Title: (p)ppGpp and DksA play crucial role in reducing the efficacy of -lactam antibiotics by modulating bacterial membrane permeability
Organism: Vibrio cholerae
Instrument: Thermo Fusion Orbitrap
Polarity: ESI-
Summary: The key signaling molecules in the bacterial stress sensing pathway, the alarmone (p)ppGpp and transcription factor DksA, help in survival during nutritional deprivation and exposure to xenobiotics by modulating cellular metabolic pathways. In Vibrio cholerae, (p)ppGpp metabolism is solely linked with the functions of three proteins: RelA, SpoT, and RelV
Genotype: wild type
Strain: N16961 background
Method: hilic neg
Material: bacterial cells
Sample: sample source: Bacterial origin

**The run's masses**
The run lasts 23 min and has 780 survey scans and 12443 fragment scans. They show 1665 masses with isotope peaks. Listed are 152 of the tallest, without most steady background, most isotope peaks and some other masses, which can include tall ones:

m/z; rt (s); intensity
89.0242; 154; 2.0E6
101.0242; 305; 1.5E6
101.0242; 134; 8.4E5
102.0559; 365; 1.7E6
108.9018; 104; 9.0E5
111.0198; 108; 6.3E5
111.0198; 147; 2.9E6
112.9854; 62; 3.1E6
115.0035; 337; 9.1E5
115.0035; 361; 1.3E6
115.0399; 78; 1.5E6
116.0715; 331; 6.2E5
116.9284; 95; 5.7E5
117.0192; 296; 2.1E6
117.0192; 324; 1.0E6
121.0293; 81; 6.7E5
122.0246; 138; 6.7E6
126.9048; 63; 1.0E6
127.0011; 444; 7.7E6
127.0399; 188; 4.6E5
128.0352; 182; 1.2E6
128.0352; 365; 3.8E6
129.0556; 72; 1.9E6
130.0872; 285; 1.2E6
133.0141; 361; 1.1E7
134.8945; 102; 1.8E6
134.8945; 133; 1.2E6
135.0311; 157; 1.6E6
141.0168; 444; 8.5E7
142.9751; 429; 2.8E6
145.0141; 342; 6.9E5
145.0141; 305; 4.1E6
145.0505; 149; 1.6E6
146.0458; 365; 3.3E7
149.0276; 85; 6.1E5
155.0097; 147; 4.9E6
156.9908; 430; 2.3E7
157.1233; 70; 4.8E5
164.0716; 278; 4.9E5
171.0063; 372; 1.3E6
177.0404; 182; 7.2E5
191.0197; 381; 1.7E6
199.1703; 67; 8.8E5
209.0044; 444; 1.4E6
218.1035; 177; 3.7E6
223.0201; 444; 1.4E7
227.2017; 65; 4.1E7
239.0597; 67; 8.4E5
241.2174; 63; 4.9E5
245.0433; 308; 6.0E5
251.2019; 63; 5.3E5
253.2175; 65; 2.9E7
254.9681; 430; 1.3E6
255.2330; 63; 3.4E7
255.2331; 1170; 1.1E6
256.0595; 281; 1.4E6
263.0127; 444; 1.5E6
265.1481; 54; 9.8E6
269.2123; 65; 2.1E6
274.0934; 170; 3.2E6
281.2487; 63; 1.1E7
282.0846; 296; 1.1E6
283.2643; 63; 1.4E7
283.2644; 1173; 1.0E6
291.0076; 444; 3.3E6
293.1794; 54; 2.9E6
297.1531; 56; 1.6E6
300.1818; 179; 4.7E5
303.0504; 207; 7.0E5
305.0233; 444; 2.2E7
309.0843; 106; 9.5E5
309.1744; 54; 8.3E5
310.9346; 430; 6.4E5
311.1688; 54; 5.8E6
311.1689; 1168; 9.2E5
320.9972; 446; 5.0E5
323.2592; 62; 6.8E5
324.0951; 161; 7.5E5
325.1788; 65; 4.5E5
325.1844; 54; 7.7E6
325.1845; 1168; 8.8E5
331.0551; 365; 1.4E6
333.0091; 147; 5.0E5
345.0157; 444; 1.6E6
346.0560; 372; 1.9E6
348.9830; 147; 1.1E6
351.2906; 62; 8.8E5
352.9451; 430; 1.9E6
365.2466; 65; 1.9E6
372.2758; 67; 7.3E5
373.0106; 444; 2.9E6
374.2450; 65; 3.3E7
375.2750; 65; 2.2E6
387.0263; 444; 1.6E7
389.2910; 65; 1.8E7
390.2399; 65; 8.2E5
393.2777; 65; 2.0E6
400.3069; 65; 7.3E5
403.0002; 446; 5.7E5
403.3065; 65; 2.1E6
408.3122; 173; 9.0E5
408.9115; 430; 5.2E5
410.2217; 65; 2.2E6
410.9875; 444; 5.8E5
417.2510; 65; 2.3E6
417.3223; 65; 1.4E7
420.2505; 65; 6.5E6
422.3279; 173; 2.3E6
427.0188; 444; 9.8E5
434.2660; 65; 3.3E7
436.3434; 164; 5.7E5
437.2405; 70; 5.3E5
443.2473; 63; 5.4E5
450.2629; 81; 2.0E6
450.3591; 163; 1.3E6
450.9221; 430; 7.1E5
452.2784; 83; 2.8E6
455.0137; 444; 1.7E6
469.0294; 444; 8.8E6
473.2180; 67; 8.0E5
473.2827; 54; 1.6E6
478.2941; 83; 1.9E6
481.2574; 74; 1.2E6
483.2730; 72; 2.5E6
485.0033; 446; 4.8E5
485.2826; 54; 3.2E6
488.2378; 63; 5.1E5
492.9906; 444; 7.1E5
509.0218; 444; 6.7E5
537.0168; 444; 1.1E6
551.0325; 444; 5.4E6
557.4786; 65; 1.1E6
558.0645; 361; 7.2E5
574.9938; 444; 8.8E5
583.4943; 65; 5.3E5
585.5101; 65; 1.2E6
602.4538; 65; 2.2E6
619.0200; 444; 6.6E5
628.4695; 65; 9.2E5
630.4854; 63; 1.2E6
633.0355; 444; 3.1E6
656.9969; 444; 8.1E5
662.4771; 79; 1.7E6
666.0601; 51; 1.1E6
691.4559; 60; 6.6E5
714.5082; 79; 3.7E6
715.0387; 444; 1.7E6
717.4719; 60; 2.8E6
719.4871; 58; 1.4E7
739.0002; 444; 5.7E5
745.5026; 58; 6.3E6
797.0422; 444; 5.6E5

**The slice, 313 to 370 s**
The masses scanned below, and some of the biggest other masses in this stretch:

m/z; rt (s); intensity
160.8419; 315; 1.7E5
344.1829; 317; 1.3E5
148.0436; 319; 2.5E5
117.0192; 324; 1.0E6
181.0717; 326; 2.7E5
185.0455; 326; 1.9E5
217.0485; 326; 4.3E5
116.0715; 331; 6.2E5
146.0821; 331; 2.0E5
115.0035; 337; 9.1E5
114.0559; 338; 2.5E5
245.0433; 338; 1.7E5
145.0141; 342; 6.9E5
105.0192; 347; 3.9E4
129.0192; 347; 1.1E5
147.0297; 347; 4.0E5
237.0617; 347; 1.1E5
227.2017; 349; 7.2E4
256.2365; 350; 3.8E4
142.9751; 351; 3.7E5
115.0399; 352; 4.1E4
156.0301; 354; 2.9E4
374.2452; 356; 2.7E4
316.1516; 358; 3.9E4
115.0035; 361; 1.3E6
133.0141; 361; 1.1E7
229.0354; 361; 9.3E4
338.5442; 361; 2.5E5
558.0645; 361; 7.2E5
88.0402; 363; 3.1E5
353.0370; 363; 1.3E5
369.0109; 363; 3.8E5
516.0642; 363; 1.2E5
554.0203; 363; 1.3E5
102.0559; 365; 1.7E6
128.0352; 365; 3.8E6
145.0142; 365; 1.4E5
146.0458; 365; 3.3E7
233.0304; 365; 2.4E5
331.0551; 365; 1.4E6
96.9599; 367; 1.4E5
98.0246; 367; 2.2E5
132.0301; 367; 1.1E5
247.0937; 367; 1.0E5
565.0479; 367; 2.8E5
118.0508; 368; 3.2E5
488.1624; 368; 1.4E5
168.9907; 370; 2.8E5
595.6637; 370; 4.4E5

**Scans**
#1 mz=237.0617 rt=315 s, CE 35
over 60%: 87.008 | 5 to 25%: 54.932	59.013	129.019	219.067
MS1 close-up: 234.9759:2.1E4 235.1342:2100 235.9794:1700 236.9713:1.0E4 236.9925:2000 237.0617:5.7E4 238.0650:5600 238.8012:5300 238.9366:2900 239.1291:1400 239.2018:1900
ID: The ion is C8H13O8-.
Candidates for C8H14O8 [M-H]-, with the chance of each: 3-Deoxy-manno-oct-2-ulosonic acid, O=C(O)C1(O)CC(O)C(O)C(C(O)CO)O1 (0.31) | O=C(O)C(=O)CC(O)C(O)C(O)C(O)CO (0.25) | something else (0.44)
Assigned peaks: 59.013 C2H3O2- | 87.008 C3H3O3- | 129.019 C5H5O4-

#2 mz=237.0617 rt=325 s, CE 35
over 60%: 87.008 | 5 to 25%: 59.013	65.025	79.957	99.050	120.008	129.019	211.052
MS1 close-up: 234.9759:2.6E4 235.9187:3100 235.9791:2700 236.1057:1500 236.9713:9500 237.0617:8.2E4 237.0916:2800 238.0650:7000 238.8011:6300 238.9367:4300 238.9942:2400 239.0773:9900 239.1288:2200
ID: C8H13O8-; most likely C8H14O8 as [M-H]-. No structure assigned.
Candidates for C8H14O8 [M-H]-, with the chance of each: O=C(O)C(=O)CC(O)C(O)C(O)C(O)CO (0.52) | 3-Deoxy-manno-oct-2-ulosonic acid, O=C(O)C1(O)CC(O)C(O)C(C(O)CO)O1 (0.26) | something else (0.22)
Assigned peaks: 59.013 C2H3O2- | 65.025 CH5O3- | 87.008 C3H3O3- | 129.019 C5H5O4-

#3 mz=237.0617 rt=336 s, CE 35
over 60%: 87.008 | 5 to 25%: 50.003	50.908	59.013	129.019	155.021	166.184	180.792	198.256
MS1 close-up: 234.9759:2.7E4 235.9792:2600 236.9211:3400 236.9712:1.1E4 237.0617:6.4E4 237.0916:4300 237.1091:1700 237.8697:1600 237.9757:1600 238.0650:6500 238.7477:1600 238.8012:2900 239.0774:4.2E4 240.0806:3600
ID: The ion is C8H13O8-.
Candidates for C8H14O8 [M-H]-, with the chance of each: 3-Deoxy-manno-oct-2-ulosonic acid, O=C(O)C1(O)CC(O)C(O)C(C(O)CO)O1 (0.31) | O=C(O)C(=O)CC(O)C(O)C(O)C(O)CO (0.25) | something else (0.44)
Assigned peaks: 59.013 C2H3O2- | 87.008 C3H3O3- | 129.019 C5H5O4-

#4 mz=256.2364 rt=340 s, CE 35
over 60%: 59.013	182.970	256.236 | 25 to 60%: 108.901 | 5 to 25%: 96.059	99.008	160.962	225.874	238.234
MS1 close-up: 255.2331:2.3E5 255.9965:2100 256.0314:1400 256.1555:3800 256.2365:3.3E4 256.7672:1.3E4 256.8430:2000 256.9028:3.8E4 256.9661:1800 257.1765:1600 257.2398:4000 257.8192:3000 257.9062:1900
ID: The ion is C16H31O2-. What was isolated is the M+1 isotope of that ion. The spectrum may be mixed.

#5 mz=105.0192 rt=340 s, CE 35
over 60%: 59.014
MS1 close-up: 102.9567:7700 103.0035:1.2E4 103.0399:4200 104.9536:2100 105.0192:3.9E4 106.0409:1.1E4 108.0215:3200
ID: The ion is C3H5O4-. A better scan would help confirm this.
Assigned peaks: 59.014 C2H3O2- loss of CH2O2

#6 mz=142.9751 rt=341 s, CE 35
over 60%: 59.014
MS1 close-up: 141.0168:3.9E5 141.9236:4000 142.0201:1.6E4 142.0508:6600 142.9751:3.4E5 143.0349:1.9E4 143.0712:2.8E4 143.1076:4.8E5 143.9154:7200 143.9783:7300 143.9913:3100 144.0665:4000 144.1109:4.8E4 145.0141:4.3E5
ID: Ion formula probably C2H4ClO5-. This ion alone may not settle the call. The spectrum may be mixed.

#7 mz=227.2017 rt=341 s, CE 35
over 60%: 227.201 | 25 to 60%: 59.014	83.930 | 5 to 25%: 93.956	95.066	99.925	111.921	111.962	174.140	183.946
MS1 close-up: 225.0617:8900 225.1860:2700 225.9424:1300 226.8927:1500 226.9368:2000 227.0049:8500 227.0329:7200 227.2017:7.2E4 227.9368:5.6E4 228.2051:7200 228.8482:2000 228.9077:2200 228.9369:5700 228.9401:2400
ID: C14H27O2-; most likely C14H28O2 as [M-H]-. No structure assigned. The spectrum may be mixed.

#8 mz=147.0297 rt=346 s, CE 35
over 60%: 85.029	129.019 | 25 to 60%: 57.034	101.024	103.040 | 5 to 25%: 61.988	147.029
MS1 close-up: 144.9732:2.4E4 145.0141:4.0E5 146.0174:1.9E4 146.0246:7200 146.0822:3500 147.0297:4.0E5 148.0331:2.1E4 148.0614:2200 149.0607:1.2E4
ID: Level 2: 2-Hydroxyglutaric acid | C5H8O5 | [M-H]- | O=C(O)CCC(O)C(=O)O Ambiguous: 3-Hydroxyglutaric acid (O=C(O)CC(O)CC(=O)O) fits too.
Assigned peaks: 57.034 C3H5O- loss of C2H2O4 | 85.029 C4H5O2- loss of CH2O3 | 101.024 C4H5O3- loss of CH2O2 | 103.040 C4H7O3- loss of CO2 | 129.019 C5H5O4- loss of H2O | 147.029 precursor

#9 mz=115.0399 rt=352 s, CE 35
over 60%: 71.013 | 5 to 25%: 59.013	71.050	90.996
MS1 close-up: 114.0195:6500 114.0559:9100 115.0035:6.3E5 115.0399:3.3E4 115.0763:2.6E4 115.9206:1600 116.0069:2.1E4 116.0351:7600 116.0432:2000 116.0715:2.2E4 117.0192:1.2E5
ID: The ion is C5H7O3-.
Assigned peaks: 59.013 C2H3O2- loss of C3H4O | 71.013 C3H3O2- loss of C2H4O | 71.050 C4H7O- loss of CO2

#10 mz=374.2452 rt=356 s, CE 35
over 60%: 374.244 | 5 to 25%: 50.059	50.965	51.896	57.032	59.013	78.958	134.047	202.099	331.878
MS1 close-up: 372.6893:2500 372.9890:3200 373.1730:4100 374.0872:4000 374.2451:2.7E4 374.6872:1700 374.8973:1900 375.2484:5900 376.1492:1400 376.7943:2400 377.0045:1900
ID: Ion formula probably C21H32N3O3-. This ion alone may not settle the call.

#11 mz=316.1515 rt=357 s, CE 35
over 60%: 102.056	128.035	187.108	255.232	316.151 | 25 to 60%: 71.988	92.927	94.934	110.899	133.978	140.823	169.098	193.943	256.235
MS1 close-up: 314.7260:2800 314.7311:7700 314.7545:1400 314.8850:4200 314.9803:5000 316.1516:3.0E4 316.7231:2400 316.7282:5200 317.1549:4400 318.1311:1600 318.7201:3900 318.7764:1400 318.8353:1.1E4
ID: Ion formula probably C13H22N3O6-. The call may need more than this one scan. Much of the strong signal is not assigned to this ion.

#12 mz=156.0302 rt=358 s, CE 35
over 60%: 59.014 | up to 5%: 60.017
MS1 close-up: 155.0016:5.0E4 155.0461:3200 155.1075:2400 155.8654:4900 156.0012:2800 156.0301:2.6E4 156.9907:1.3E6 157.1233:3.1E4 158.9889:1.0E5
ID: The ion is C6H6NO4-.
Assigned peaks: 59.014 C2H3O2- loss of C4H3NO2

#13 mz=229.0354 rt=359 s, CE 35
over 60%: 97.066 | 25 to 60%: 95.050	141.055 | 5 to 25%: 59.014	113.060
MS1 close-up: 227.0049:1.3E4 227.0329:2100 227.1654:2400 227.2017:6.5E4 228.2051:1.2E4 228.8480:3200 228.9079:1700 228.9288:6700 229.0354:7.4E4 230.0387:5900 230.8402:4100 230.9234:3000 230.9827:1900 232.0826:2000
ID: C9H9O7-; most likely C9H10O7 as [M-H]-. No structure assigned.
Candidates for C9H10O7 [M-H]-, with the chance of each: 3-(3-carboxypropanoyl)-5-oxooxolane-2-carboxylic acid, O=C(O)CCC(=O)C1CC(=O)OC1C(=O)O (0.26) | O=C(O)C=C1CC(=O)OC1(O)CCC(=O)O (0.15) | 7-oxabicyclo[2.2.1]heptane-2,3,5-tricarboxylic acid, O=C(O)C1CC2OC1C(C(=O)O)C2C(=O)O (0.14) | something else (0.45)
Assigned peaks: 59.014 C2H3O2- | 95.050 C6H7O- | 97.066 C6H9O- | 113.060 C6H9O2- | 141.055 C7H9O3- loss of C2O4

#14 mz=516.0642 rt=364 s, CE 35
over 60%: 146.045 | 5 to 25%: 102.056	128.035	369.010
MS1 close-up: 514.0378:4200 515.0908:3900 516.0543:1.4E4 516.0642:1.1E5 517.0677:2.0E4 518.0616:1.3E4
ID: Unknown.

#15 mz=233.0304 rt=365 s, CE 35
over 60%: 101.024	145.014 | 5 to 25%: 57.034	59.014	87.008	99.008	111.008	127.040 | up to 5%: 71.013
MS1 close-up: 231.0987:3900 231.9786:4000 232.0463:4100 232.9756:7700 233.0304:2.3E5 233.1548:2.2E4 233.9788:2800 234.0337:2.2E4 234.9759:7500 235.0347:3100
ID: C8H9O8-; most likely C8H10O8 as [M-H]-. No structure assigned.
Assigned peaks: 57.034 C3H5O- | 59.014 C2H3O2- | 71.013 C3H3O2- | 87.008 C3H3O3- | 99.008 C4H3O3- | 101.024 C4H5O3- | 111.008 C5H3O3- | 127.040 C6H7O3- | 145.014 C5H5O5- loss of C3H4O3

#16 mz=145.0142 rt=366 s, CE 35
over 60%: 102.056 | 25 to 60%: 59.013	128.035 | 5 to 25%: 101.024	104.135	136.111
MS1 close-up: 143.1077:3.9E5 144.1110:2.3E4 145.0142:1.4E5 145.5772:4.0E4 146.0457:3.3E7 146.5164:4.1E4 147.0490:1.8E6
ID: Comes out with scan 15, which has this ion among its fragments, so it may be a piece formed before the scan. Going by this scan only: C5H5O5-; most likely C5H6O5 as [M-H]-. No structure assigned. Much of the strong signal is not assigned to this ion.

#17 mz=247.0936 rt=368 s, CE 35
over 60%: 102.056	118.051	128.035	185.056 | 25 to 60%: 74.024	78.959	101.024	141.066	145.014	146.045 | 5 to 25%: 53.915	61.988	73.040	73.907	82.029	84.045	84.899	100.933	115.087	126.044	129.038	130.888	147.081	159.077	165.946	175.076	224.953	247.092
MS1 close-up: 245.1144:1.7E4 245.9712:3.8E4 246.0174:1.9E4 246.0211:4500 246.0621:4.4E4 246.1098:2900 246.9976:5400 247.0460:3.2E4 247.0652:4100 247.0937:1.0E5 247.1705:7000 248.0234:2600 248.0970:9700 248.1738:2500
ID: The ion is C9H15N2O6-. Class: Carboxylic acids and derivatives.
Assigned peaks: 73.040 C2H5N2O- | 74.024 C2H4NO2- | 82.029 C4H4NO- | 84.045 C4H6NO- | 101.024 C4H5O3- | 102.056 C4H8NO2- | 115.087 C5H11N2O- | 118.051 C4H8NO3- | 126.044 C5H6N2O2-• | 128.035 C5H6NO3- | 141.066 C6H9N2O2- | 145.014 C5H5O5- | 146.045 C5H8NO4- | 159.077 C6H11N2O3- loss of C3H4O3 | 185.056 C7H9N2O4- loss of C2H6O2 | 247.092 precursor

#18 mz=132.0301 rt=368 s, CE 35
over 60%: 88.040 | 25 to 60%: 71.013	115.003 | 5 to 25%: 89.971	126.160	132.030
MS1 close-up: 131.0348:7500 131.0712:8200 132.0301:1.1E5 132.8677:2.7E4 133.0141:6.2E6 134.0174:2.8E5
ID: Best structure, with high confidence: Aspartic acid, NC(CC(=O)O)C(=O)O (C4H7NO4, [M-H]-).
Candidates for C4H7NO4 [M-H]-, with the chance of each: Aspartic acid, NC(CC(=O)O)C(=O)O (0.96) | something else (0.04)
Assigned peaks: 71.013 C3H3O2- loss of CH3NO2 | 88.040 C3H6NO2- loss of CO2 | 115.003 C4H3O4- loss of NH3 | 132.030 precursor

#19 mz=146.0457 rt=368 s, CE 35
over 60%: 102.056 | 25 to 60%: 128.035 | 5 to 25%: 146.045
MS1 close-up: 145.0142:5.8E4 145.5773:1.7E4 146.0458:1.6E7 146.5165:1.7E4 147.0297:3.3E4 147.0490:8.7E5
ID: Best structure, with high confidence: glutamic acid, NC(CCC(=O)O)C(=O)O (C5H9NO4, [M-H]-).
Candidates for C5H9NO4 [M-H]-, with the chance of each: glutamic acid, NC(CCC(=O)O)C(=O)O (0.96) | something else (0.04)
Assigned peaks: 102.056 C4H8NO2- loss of CO2 | 128.035 C5H6NO3- loss of H2O | 146.045 precursor

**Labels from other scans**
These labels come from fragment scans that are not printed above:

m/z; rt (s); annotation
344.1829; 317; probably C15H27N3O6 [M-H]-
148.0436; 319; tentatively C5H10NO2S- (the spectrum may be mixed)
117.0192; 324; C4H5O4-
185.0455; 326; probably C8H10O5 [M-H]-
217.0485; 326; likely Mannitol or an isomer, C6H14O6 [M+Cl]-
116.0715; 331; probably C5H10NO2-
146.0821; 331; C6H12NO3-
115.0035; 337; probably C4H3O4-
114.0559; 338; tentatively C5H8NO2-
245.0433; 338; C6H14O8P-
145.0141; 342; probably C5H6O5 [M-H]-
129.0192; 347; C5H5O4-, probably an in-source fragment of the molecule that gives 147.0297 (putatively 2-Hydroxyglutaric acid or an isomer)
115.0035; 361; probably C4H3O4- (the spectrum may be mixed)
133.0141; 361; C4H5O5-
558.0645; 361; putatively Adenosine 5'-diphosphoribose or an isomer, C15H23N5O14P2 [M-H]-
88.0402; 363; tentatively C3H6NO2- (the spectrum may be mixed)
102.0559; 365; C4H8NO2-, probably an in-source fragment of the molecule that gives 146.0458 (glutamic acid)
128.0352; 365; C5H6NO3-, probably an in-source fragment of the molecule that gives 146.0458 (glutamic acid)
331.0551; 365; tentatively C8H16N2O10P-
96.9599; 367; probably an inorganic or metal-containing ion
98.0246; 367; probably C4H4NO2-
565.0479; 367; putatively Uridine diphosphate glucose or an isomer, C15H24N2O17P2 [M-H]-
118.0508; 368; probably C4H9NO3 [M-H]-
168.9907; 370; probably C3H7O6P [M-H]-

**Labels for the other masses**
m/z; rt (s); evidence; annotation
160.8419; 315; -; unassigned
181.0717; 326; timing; probably [M-H]- of the molecule that gives 217.0485 (likely Mannitol or an isomer)
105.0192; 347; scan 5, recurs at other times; probably C3H5O4- (perhaps background, or a peak's tail)
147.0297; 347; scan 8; putatively 2-Hydroxyglutaric acid or an isomer, C5H8O5 [M-H]-
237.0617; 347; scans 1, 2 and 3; probably C8H14O8 [M-H]-
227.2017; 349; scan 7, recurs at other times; probably C14H28O2 [M-H]- (the spectrum may be mixed) (perhaps background, or a peak's tail)
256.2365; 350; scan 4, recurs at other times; perhaps an isotope peak of C16H31O2- (perhaps background, or a peak's tail)
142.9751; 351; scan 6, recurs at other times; tentatively C2H4ClO5- (the spectrum may be mixed) (perhaps background, or a peak's tail)
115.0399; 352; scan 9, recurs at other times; C5H7O3- (perhaps background, or a peak's tail)
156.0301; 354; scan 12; C6H6NO4-
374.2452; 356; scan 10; tentatively C21H32N3O3-
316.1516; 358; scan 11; tentatively C13H22N3O6- (the spectrum may be mixed)
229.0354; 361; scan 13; probably C9H10O7 [M-H]-
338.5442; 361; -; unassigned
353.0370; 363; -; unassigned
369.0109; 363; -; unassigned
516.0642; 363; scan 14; unassigned
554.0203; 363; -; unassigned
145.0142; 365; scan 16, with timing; C5H5O5-, probably an in-source fragment of the molecule that gives 233.0304 (C8H10O8)
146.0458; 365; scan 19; glutamic acid, C5H9NO4 [M-H]-
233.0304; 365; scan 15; probably C8H10O8 [M-H]-
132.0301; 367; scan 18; Aspartic acid, C4H7NO4 [M-H]-
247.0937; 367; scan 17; C9H15N2O6-
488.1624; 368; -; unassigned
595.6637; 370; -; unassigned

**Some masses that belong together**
- At 326 s, 2 masses probably come from one molecule, likely Mannitol or an isomer (C6H14O6): 217.0485 [M+Cl]- and 181.0717 [M-H]-.
- At 347 s, 2 masses probably come from one molecule, putatively 2-Hydroxyglutaric acid or an isomer (C5H8O5): 147.0297 [M-H]- and 129.0192 fragment.
- At 365 s, 3 masses probably come from one molecule, glutamic acid (C5H9NO4): 146.0458 [M-H]-, 102.0559 fragment and 128.0352 fragment.
- At 365 s, 2 masses probably come from one molecule, C8H10O8: 233.0304 [M-H]- and 145.0142 fragment.